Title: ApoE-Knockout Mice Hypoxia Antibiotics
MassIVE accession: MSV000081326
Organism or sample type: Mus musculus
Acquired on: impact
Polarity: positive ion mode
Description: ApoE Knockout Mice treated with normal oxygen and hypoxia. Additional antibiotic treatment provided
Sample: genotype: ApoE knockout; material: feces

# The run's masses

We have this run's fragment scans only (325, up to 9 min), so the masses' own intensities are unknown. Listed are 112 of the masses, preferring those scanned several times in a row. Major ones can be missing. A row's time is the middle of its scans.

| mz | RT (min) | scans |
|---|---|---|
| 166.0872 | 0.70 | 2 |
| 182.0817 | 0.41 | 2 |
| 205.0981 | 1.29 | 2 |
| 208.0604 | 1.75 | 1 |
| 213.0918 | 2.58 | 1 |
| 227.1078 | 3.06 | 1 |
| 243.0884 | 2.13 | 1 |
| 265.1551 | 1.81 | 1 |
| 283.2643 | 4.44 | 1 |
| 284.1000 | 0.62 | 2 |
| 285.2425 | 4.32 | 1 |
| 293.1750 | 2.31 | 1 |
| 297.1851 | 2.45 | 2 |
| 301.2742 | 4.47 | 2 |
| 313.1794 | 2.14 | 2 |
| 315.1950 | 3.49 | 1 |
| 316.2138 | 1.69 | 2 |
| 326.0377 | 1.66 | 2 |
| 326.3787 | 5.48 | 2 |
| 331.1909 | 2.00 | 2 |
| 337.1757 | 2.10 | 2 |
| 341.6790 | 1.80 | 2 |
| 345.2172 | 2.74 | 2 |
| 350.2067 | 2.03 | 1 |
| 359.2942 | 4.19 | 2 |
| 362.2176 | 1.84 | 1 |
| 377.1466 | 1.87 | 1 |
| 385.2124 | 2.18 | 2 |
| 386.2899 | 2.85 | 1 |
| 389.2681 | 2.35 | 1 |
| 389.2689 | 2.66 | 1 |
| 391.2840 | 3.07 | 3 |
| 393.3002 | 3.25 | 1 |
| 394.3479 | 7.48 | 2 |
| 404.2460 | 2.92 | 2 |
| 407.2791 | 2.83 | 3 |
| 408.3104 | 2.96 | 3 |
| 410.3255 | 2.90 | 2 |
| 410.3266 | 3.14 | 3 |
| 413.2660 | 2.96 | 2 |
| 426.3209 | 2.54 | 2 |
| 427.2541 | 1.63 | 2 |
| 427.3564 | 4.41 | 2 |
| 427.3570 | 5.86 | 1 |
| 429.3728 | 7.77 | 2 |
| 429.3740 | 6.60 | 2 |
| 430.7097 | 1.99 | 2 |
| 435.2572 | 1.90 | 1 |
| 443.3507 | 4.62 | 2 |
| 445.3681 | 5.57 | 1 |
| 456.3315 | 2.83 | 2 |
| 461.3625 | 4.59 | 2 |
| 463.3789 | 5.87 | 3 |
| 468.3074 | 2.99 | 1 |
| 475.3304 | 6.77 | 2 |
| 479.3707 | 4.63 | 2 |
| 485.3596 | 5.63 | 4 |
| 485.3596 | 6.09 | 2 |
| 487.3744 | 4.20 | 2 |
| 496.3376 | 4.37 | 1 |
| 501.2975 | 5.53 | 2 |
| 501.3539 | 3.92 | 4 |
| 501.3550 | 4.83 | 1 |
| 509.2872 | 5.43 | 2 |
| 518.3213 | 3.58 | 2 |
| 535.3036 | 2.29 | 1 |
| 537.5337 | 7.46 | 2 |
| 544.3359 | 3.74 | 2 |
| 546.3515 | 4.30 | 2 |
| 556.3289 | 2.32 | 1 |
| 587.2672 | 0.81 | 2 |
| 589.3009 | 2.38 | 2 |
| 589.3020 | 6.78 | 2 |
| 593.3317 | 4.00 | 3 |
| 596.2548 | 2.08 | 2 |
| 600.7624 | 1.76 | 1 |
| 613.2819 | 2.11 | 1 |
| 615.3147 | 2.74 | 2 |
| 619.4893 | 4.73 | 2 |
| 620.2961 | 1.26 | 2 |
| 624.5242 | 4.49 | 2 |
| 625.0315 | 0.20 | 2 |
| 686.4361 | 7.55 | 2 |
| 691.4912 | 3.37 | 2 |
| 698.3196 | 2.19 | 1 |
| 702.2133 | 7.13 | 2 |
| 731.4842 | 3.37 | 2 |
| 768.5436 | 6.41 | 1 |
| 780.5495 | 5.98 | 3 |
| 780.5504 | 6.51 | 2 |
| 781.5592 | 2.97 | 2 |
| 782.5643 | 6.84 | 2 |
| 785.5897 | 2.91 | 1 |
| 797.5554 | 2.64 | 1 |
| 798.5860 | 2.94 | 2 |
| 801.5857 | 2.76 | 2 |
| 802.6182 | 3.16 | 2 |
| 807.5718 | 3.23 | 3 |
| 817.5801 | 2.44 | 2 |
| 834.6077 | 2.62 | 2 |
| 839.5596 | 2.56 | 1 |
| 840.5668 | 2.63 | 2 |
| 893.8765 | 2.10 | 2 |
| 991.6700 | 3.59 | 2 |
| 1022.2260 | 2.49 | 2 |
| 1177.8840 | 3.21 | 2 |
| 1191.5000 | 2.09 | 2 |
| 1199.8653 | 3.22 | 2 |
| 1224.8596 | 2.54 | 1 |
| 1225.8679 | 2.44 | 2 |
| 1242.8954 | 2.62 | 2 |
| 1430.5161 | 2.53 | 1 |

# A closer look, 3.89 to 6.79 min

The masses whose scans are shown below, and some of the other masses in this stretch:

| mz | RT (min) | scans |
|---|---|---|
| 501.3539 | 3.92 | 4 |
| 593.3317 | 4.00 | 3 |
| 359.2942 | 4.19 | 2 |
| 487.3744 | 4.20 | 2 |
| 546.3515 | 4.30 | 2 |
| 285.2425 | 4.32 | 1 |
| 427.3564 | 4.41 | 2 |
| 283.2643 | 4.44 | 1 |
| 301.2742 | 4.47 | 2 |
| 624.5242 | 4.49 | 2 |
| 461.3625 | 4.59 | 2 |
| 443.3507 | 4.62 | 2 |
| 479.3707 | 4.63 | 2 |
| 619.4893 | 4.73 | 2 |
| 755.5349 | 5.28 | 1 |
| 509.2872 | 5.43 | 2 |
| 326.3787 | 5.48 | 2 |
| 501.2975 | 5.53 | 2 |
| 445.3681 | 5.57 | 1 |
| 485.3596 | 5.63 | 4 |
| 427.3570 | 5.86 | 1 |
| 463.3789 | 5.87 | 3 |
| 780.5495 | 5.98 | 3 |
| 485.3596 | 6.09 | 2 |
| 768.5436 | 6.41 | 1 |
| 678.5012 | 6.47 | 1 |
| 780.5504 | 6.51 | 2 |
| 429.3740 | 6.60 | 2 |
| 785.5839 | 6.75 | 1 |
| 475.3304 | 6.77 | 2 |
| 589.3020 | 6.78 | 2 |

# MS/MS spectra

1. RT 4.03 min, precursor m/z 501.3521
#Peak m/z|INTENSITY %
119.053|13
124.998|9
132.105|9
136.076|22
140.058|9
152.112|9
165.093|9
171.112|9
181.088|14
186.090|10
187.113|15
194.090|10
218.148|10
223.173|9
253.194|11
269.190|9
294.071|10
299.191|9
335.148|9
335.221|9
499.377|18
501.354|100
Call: Tentative composition C29H50NaO5+. Another ion of the same compound would help confirm this.

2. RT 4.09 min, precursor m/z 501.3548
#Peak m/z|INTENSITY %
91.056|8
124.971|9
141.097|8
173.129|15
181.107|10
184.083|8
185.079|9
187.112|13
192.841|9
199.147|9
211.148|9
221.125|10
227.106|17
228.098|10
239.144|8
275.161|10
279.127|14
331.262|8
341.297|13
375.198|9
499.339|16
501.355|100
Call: Tentative composition C29H50NaO5+. Another ion of the same compound would help confirm this.

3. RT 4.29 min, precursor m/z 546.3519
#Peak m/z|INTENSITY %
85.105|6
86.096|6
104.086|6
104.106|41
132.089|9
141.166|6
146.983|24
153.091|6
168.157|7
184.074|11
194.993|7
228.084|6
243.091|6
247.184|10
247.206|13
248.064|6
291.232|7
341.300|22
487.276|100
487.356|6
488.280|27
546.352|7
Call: Ion formula C26H54NNaO7P+; adduct and structure open.

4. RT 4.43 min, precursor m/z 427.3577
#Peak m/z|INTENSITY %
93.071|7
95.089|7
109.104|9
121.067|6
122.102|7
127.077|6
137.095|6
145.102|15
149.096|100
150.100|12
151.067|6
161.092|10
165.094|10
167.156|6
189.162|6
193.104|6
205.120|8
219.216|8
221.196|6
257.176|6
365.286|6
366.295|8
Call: Likely formula C29H46O2 ([M+H]+, ion C29H47O2+). (p = 0.76).
Structure candidates for C29H46O2 [M+H]+, most likely first: Cholesta-3,5-dien-3-ol acetate, CC(=O)OC1=CC2=CCC3C(CCC4(C)C(C(C)CCCC(C)C)CCC34)C2(C)CC1 0.34; CC(C)=CCCC(C)=CCCC(C)=CCCC1(C)CCC2=C(C)C(O)C(C)C(C)=C2O1 0.07; CC(CO)CCCC(C)C1CCC2C3CC=C4C5(CC5)C(=O)CCC4(C)C3CCC12C 0.06; CC(C)=CCCC(C)=CCCC(C)=CCCC1(C)CCC2=C(O1)C(C)=C(C)C(O)C2C 0.04; something else 0.49
Peak assignments: 93.071: C7H9+; 145.102: C11H13+; 149.096: C10H13O+; 365.286: C26H37O+

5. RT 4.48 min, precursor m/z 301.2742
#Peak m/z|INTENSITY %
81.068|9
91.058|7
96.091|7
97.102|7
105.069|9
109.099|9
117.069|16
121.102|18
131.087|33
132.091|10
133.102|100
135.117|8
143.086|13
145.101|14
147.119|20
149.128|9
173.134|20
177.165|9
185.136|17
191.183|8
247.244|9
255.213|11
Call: Tentative composition C18H37O3+.

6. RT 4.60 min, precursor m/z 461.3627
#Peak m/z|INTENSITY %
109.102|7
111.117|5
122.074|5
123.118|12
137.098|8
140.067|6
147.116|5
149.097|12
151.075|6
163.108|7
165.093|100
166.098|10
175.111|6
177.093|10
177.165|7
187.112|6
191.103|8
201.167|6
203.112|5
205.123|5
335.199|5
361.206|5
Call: Ion formula C29H49O4+; adduct and structure open. A better scan would help confirm this. Some main peaks are unassigned, so the spectrum may be mixed.

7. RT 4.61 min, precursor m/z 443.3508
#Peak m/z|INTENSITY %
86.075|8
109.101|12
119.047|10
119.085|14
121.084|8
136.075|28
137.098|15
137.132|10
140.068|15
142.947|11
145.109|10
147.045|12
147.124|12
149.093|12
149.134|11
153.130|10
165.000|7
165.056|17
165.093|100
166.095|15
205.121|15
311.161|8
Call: Tentative composition C29H47O3+. Some main peaks are unassigned, so the spectrum may be mixed.

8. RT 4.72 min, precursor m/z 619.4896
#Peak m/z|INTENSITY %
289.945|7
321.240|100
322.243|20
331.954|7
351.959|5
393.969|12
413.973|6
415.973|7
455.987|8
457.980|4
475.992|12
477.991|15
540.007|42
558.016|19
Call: Ion formula C36H68NaO6+; adduct and structure open. Some main peaks are unassigned, so the spectrum may be mixed.

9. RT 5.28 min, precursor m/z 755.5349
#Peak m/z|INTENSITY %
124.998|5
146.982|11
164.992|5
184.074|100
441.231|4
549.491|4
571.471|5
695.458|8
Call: Tentative composition C41H76N2O8P+. (p = 0.76).
Peak assignments: 124.998: C4HN2O3+; 184.074: C5H15NO4P+

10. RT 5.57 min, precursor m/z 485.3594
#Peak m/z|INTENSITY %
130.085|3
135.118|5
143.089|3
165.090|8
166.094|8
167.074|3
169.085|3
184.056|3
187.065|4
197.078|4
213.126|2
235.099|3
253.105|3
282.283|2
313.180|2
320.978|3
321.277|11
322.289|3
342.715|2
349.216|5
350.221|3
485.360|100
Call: Ion formula C29H50NaO4+; adduct and structure open. Another ion of the same compound would help confirm this.

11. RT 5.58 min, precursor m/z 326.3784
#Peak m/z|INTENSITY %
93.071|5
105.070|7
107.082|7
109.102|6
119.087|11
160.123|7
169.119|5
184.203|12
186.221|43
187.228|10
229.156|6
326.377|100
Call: Tentatively Didecyl-dimethylammonium, CCCCCCCCCC[N+](C)(C)CCCCCCCCCC or a related isomer (C22H48N, [M]+).

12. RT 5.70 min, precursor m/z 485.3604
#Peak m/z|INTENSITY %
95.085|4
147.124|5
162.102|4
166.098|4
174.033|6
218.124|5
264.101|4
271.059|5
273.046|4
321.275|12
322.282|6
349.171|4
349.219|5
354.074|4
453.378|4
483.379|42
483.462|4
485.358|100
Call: Tentative composition C29H50NaO4+. Another ion of the same compound would help confirm this.

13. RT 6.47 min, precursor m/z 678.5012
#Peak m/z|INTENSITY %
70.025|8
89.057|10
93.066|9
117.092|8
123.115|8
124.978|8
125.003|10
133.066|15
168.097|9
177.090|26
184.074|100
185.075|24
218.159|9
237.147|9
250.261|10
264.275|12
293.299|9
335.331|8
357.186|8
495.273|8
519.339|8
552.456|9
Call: Tentatively the lipid PC 28:0 (C36H72NO8P, [M+H]+). A better scan would help confirm this. (p = 0.51).
Peak assignments: 117.092: C6H13O2+; 133.066: C9H9O+; 184.074: C5H15NO4P+; 335.331: C23H43O+; 552.456: C33H63NO3P+

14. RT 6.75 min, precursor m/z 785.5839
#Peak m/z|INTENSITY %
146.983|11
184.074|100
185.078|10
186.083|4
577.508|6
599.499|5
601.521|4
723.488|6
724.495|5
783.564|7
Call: Tentative composition C43H82N2O8P+. Another ion of the same compound would help confirm this. (p = 0.65).
Peak assignments: 146.983: C4H4O4P+; 184.074: C5H15NO4P+

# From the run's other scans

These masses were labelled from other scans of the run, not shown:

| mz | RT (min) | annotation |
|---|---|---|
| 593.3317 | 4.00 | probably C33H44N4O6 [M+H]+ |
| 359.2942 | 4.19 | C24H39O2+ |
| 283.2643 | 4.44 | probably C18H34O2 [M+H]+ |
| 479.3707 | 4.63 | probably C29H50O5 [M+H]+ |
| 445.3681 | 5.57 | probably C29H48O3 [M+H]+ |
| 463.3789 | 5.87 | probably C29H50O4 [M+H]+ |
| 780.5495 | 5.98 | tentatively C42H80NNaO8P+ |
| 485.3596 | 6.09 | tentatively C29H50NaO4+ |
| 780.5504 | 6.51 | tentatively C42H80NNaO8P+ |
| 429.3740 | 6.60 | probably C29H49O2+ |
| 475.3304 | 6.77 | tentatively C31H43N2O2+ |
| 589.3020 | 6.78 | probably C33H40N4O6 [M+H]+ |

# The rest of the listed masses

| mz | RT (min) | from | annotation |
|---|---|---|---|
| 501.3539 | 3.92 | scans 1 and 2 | tentatively C29H50NaO5+ |
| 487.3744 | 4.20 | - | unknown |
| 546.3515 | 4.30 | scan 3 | probably C26H54NNaO7P+ |
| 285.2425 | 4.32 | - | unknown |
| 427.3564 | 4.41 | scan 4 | probably C29H46O2 [M+H]+ |
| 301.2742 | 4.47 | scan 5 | tentatively C18H37O3+ |
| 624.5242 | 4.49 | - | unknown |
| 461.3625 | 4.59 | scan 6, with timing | probably [M+H-H2O]+ of the molecule that gives 479.3707 (C29H50O5) |
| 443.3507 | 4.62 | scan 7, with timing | probably [M+H-2H2O]+ of the molecule that gives 479.3707 (C29H50O5) |
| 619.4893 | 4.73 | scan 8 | probably C36H68NaO6+ (the spectrum may be mixed) |
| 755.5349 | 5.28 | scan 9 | tentatively C41H76N2O8P+ |
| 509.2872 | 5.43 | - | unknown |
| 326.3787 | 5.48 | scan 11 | tentatively Didecyl-dimethylammonium or an isomer, C22H48N [M]+, usually a lab contaminant |
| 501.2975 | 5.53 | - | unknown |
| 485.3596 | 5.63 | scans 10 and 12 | probably C29H50NaO4+ |
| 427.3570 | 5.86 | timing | probably [M+H-2H2O]+ of the molecule that gives 463.3789 (C29H50O4) |
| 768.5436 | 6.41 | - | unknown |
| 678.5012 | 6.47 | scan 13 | tentatively PC 28:0, C36H72NO8P [M+H]+ |
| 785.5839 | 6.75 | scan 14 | tentatively C43H82N2O8P+ |

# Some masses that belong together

- At 4.63 min, 3 masses probably come from one molecule, C29H50O5: 479.3707 [M+H]+, 461.3625 [M+H-H2O]+ and 443.3507 [M+H-2H2O]+.
- At 5.87 min, 2 masses probably come from one molecule, C29H50O4: 463.3789 [M+H]+ and 427.3570 [M+H-2H2O]+.